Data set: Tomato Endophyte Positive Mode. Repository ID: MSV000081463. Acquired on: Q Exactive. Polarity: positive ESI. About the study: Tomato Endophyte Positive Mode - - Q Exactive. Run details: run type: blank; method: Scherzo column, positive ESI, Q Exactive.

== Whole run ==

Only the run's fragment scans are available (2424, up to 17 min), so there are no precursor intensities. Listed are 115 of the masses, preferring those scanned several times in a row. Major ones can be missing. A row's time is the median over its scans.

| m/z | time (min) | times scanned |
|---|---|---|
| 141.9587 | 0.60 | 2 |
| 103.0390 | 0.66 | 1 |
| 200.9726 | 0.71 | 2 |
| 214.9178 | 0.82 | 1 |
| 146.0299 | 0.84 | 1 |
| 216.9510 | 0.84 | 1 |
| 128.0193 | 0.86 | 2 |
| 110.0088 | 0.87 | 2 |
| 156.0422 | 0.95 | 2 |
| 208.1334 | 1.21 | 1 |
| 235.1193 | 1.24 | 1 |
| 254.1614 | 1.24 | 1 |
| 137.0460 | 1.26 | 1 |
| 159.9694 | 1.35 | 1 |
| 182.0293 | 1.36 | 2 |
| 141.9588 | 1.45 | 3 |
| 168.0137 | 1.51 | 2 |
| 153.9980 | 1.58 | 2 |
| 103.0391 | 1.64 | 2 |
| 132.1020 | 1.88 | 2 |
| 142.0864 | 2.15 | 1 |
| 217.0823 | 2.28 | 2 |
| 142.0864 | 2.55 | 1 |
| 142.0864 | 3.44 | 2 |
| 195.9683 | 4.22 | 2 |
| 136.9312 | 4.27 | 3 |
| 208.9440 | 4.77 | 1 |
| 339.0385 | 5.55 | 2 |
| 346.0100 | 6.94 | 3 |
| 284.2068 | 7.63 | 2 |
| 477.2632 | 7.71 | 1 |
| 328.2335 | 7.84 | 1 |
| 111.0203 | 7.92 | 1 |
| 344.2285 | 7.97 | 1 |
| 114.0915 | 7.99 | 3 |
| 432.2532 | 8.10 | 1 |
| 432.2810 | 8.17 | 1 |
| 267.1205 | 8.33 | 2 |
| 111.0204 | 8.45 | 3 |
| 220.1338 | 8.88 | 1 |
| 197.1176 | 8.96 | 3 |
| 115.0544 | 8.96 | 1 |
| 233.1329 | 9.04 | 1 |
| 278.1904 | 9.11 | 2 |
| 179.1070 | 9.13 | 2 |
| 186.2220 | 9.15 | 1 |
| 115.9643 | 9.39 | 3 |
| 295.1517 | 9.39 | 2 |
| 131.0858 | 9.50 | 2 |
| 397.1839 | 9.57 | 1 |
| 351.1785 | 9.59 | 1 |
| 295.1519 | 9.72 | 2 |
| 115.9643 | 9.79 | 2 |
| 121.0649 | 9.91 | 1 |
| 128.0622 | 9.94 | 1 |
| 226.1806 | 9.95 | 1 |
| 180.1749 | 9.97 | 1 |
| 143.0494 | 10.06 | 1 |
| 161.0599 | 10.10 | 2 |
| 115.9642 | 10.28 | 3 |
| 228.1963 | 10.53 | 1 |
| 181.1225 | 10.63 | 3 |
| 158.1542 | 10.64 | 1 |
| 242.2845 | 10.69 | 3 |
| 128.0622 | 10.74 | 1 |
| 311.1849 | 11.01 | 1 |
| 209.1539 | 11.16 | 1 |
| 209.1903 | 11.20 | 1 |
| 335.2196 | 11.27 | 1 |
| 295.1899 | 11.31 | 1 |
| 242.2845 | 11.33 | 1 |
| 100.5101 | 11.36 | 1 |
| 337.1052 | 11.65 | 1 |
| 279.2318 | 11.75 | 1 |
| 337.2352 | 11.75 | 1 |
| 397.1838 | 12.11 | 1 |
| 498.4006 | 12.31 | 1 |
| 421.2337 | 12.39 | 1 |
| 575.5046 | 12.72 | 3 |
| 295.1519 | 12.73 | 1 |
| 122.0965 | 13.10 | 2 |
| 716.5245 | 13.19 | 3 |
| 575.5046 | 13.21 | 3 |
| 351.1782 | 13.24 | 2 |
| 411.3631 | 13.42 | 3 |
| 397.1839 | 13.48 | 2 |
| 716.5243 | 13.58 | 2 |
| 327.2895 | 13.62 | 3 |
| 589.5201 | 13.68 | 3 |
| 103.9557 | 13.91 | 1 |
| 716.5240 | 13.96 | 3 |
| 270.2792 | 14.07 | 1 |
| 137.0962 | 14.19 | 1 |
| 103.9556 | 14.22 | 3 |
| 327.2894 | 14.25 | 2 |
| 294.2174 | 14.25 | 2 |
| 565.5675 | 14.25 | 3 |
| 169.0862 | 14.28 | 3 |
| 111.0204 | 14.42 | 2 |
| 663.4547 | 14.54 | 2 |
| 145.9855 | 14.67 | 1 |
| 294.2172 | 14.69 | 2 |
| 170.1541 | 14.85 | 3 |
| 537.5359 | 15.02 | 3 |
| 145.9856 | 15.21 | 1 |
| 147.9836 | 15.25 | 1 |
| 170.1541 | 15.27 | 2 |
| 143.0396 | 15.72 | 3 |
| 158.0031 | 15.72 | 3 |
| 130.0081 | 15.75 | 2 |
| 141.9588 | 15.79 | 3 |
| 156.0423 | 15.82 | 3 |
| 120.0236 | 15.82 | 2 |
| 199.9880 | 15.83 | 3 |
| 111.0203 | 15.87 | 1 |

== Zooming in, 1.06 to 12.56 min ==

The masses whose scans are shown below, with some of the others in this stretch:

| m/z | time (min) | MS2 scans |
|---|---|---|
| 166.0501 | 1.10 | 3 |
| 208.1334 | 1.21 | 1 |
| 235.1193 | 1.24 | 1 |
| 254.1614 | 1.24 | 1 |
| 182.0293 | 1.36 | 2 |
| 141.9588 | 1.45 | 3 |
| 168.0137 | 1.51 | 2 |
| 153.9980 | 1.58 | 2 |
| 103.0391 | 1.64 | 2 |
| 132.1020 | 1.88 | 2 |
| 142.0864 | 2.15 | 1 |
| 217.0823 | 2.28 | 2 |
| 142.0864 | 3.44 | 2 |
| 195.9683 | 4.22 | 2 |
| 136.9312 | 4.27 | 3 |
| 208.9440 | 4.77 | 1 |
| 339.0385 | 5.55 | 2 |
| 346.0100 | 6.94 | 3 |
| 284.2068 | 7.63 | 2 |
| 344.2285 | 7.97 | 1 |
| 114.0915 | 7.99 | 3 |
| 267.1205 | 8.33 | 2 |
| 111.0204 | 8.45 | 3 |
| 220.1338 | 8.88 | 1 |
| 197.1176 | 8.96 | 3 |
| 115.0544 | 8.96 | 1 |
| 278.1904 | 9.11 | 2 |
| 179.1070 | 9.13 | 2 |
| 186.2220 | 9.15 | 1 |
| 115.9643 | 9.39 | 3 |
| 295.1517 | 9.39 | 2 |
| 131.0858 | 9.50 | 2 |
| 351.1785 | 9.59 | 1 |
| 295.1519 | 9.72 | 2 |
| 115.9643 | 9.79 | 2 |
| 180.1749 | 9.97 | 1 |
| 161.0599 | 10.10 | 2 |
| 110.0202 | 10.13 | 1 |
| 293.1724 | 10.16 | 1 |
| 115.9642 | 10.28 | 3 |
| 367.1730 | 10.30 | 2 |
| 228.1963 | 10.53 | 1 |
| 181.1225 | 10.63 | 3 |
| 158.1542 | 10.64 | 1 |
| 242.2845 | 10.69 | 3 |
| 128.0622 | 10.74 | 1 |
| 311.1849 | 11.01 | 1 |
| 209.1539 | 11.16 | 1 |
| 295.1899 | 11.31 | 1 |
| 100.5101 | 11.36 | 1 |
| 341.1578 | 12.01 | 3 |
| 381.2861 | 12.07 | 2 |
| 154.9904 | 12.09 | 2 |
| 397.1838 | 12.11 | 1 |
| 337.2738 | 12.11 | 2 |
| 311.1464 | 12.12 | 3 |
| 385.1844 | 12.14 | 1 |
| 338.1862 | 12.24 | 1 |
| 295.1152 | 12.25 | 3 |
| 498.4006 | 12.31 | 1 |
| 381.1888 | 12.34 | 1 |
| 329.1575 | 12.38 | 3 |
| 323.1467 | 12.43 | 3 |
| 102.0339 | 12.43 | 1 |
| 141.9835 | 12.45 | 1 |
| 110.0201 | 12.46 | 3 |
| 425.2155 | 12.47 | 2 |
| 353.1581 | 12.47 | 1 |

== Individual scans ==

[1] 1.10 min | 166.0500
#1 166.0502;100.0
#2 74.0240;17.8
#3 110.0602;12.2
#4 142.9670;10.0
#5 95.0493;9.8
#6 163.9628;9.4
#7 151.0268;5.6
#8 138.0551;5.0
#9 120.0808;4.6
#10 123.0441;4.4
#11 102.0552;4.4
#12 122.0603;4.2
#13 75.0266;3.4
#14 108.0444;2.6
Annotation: Assigned product ions: 138.0551 C7H8NO2+, 110.0602 C6H8NO+, 95.0493 C6H7O+, 74.0240 C2H4NO2+. Ion C8H8NO3+, likely [M+H]+ of C8H7NO3; structure open.

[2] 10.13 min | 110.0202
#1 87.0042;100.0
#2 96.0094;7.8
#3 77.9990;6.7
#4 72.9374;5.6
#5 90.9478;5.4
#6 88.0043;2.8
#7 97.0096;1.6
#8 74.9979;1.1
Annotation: Reads as inorganic or metal-containing ion.

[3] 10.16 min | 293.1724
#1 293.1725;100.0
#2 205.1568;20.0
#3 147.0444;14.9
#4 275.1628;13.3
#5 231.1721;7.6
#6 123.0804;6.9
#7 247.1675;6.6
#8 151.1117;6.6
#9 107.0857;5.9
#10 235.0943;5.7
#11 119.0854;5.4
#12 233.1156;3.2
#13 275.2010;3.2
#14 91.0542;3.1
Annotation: Ion C15H26NaO4+, likely [M+Na]+ of C15H26O4; structure open. A better scan would help confirm this.

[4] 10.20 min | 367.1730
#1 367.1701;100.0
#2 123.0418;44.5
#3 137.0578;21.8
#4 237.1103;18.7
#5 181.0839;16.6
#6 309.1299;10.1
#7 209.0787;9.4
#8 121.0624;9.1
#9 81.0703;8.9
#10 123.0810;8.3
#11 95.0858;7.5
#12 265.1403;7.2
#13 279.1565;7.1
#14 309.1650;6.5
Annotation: Formula candidates: C17H28NaO7+ 0.18. Small ions: 123.0810 C8H11O+, 95.0858 C7H11+, 81.0703 C6H9+.

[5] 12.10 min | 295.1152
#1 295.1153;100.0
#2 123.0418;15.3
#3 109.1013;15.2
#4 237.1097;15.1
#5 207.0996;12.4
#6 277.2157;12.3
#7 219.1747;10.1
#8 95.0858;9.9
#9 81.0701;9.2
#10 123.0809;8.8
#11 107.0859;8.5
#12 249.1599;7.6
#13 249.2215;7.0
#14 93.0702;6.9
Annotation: Best ion formula, uncertain: C13H20NaO6+. A better scan would help confirm this.

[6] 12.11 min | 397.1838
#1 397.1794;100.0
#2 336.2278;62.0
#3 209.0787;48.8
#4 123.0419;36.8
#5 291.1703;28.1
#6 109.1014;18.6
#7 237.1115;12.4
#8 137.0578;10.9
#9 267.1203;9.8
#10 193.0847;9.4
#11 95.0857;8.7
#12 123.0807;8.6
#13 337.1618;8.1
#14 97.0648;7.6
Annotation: Mass differences fit C2H4O2 to 337.1618. Small ions: 123.0807 C8H11O+, 109.1014 C8H13+, 97.0648 C6H9O+, 95.0857 C7H11+.

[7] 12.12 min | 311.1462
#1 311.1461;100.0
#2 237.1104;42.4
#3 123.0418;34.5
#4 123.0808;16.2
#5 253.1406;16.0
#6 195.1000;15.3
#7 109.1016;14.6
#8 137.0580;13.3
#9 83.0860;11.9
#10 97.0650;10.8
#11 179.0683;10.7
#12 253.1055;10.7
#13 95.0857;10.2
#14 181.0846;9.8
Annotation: Best ion formula, uncertain: C14H24NaO6+. A better scan would help confirm this.

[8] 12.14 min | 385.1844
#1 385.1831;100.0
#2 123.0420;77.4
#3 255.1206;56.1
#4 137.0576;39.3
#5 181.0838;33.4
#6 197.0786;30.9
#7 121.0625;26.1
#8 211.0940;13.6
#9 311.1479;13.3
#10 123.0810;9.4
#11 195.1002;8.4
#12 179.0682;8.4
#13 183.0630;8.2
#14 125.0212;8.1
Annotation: Best ion formula, uncertain: C17H30NaO8+. This ion alone may not settle the call.

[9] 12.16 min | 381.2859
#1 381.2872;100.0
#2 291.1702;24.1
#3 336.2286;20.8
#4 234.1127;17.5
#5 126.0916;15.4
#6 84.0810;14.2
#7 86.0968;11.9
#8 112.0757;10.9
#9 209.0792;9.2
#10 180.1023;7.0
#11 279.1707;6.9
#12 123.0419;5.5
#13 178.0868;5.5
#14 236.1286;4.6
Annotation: Mass differences fit C2H7N to 336.2286. Small ions: 126.0916 C7H12NO+, 112.0757 C6H10NO+, 86.0968 C5H12N+, 84.0810 C5H10N+.

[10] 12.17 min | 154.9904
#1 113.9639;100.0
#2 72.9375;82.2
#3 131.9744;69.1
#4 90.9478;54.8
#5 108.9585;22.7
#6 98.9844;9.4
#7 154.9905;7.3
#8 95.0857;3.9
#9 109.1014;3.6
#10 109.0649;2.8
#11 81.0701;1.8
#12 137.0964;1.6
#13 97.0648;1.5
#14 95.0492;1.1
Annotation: Reads as inorganic or metal-containing ion.

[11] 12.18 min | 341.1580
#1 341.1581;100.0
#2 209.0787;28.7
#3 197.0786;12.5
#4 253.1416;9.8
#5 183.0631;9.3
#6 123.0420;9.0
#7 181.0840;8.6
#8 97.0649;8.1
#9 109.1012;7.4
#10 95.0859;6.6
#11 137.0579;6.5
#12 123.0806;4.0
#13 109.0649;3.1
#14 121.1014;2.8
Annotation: Fragment formulas: 253.1416 C12H22NaO4+, 209.0787 C9H14NaO4+, 197.0786 C8H14NaO4+, 183.0631 C7H12NaO4+. Best ion formula, uncertain: C15H26NaO7+.

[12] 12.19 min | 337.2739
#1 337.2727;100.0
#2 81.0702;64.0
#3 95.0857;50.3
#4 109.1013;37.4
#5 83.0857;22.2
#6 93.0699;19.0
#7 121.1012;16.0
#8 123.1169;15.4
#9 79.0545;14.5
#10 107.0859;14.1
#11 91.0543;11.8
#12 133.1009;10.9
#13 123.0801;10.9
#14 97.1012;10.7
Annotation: Assigned product ions: 95.0857 C7H11+, 81.0702 C6H9+. Tentatively the lipid MG 18:2 (C21H38O4, [M+H-H2O]+).

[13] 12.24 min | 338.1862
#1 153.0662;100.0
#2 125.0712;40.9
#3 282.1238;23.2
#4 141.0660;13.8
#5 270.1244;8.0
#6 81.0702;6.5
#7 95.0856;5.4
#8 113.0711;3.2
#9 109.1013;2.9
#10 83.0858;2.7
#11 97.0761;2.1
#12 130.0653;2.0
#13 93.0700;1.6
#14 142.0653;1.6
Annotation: Ion C20H24N3O2+, likely [M+H]+ of C20H23N3O2; structure open.
Chance of each structure for C20H23N3O2 [M+H]+: Astepyrazinol A, COc1nc(C)c(=O)[nH]c1Cc1c[nH]c2c(CC=C(C)C)cccc12 (0.50); none of these (0.50)

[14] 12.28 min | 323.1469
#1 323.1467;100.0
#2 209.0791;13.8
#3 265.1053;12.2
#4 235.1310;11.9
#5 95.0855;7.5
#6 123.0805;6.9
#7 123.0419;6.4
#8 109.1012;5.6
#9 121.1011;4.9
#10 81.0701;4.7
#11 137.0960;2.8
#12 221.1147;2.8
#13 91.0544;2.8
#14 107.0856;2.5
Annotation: Peaks explained: 265.1053 C12H18NaO5+, 235.1310 C12H20NaO3+, 209.0791 C9H14NaO4+, 123.0805 C8H11O+, 123.0419 C5H8NaO2+, 95.0855 C7H11+. Best ion formula, uncertain: C15H24NaO6+.

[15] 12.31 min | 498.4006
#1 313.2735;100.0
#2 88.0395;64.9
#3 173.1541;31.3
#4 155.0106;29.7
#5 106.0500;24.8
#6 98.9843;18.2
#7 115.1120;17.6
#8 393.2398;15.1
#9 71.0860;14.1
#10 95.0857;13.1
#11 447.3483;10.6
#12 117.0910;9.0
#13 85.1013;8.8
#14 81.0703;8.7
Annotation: The ion is C25H56NO8+. A better scan would help confirm this. Much of the strong signal is not assigned to this ion.

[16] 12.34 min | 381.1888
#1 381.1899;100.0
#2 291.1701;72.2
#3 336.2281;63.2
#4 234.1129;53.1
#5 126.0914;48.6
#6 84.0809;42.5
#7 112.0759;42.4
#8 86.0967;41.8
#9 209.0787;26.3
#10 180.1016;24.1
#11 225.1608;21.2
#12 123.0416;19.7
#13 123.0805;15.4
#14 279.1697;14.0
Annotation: Small ions: 126.0914 C7H12NO+, 123.0805 C8H11O+, 112.0759 C6H10NO+, 86.0967 C5H12N+, 84.0809 C5H10N+.

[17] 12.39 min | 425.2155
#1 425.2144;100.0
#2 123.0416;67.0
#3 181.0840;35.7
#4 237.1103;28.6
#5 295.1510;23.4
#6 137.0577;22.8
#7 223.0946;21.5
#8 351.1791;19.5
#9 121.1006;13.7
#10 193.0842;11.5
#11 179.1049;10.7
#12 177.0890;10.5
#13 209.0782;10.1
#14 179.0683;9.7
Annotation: Fragments: 295.1510 C14H24NaO5+, 237.1103 C11H18NaO4+, 223.0946 C10H16NaO4+, 181.0840 C8H14NaO3+, 137.0577 C6H10NaO2+, 123.0416 C5H8NaO2+. Ion C20H34NaO8+, likely [M+Na]+ of C20H34O8; structure open.

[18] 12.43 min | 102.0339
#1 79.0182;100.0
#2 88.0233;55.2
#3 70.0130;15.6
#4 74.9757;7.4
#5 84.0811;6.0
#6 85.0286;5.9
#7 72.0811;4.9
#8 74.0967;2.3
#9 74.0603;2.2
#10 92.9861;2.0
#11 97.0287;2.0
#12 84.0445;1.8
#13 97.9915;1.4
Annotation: Not annotated.

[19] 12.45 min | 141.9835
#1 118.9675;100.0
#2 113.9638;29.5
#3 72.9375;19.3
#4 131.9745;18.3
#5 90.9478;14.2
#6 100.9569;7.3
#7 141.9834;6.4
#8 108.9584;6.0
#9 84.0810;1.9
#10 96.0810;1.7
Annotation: Reads as inorganic or metal-containing ion.

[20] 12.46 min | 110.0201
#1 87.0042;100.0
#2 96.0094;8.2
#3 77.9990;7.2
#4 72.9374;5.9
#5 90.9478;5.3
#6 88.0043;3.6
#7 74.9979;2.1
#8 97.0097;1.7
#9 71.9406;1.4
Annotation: Reads as inorganic or metal-containing ion.

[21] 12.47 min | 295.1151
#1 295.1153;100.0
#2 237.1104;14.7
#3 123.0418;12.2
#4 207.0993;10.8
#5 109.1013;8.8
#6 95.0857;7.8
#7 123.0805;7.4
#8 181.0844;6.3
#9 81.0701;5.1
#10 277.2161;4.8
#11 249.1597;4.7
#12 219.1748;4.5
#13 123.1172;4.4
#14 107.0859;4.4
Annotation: Best ion formula, uncertain: C13H20NaO6+. A better scan would help confirm this.

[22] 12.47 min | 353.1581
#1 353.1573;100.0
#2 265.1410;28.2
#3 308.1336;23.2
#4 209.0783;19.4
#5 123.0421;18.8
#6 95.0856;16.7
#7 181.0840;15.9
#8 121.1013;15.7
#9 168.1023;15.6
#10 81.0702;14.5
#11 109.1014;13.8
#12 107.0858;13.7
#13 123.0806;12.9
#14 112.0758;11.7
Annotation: Small ions: 121.1013 C9H13+, 109.1014 C8H13+, 107.0858 C8H11+, 95.0856 C7H11+, 81.0702 C6H9+.

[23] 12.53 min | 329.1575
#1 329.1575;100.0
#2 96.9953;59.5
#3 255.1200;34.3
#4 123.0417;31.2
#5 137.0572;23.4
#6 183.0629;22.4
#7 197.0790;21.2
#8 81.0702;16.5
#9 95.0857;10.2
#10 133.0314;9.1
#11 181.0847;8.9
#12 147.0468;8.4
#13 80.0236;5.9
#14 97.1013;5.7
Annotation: Best ion formula, uncertain: C14H26NaO7+. This ion alone may not settle the call.

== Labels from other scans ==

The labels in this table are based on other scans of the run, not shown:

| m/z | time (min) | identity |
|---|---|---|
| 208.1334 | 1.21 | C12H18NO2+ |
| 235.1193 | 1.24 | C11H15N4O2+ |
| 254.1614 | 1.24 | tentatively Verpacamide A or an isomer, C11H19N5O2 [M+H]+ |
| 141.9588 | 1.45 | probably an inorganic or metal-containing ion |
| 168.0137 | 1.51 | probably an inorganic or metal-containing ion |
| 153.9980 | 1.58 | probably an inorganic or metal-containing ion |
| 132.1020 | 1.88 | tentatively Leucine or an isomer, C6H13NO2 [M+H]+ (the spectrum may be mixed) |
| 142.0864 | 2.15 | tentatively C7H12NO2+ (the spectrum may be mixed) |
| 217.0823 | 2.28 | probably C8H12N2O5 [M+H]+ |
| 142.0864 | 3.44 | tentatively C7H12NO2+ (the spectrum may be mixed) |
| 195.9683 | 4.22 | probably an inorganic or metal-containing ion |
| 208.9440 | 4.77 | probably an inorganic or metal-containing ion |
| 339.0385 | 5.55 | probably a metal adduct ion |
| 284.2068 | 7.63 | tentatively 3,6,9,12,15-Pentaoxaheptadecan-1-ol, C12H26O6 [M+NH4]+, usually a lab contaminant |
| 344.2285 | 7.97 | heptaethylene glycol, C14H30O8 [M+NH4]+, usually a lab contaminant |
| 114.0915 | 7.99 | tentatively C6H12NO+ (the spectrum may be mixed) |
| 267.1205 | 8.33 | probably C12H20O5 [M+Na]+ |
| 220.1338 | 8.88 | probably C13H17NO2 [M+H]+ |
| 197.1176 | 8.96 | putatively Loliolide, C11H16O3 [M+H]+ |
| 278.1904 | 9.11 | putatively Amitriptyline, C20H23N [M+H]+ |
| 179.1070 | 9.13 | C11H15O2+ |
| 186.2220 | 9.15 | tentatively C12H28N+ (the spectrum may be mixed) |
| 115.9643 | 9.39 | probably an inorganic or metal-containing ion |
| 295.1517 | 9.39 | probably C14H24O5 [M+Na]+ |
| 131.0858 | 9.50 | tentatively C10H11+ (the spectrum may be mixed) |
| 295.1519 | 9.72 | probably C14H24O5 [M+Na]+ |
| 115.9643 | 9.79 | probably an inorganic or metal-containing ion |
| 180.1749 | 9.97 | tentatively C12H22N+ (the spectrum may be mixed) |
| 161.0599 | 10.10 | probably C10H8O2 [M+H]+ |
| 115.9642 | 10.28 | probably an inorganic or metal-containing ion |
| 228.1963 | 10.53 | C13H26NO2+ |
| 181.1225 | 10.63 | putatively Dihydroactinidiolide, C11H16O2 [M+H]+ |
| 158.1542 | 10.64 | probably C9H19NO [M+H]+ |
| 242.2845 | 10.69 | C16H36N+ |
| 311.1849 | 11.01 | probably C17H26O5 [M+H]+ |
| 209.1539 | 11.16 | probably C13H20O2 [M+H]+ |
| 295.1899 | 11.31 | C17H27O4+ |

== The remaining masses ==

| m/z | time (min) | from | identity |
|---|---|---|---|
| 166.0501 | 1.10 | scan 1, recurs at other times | probably C8H7NO3 [M+H]+ (perhaps background, or a peak's tail) |
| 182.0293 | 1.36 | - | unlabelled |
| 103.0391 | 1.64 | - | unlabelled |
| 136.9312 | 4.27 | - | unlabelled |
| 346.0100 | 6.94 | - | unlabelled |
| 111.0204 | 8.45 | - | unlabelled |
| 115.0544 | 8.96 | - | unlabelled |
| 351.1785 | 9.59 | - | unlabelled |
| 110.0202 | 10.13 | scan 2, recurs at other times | probably an inorganic or metal-containing ion (perhaps background, or a peak's tail) |
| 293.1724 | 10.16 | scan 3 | probably C15H26O4 [M+Na]+ |
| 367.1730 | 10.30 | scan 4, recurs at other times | unlabelled (perhaps background, or a peak's tail) |
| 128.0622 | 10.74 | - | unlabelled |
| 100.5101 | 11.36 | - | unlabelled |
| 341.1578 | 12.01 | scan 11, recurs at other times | tentatively C15H26NaO7+ (perhaps background, or a peak's tail) |
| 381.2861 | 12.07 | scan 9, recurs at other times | unlabelled (perhaps background, or a peak's tail) |
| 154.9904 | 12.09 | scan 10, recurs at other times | probably an inorganic or metal-containing ion (perhaps background, or a peak's tail) |
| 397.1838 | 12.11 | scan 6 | unlabelled |
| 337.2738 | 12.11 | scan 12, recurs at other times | tentatively MG 18:2, C21H38O4 [M+H-H2O]+ (perhaps background, or a peak's tail) |
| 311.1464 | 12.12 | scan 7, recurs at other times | tentatively C14H24NaO6+ (perhaps background, or a peak's tail) |
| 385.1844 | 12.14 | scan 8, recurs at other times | tentatively C17H30NaO8+ (perhaps background, or a peak's tail) |
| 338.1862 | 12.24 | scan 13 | probably C20H23N3O2 [M+H]+ |
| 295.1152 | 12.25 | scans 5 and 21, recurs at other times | tentatively C13H20NaO6+ (perhaps background, or a peak's tail) |
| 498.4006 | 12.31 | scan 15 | probably C25H56NO8+ (the spectrum may be mixed) |
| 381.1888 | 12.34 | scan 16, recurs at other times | unlabelled (perhaps background, or a peak's tail) |
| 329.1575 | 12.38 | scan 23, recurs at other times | tentatively C14H26NaO7+ (perhaps background, or a peak's tail) |
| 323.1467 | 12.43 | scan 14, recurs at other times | tentatively C15H24NaO6+ (perhaps background, or a peak's tail) |
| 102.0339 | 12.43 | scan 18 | unlabelled |
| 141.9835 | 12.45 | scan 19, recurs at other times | probably an inorganic or metal-containing ion (perhaps background, or a peak's tail) |
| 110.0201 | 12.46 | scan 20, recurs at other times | probably an inorganic or metal-containing ion (perhaps background, or a peak's tail) |
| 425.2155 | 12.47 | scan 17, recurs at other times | probably C20H34O8 [M+Na]+ (perhaps background, or a peak's tail) |
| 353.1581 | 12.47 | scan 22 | unlabelled |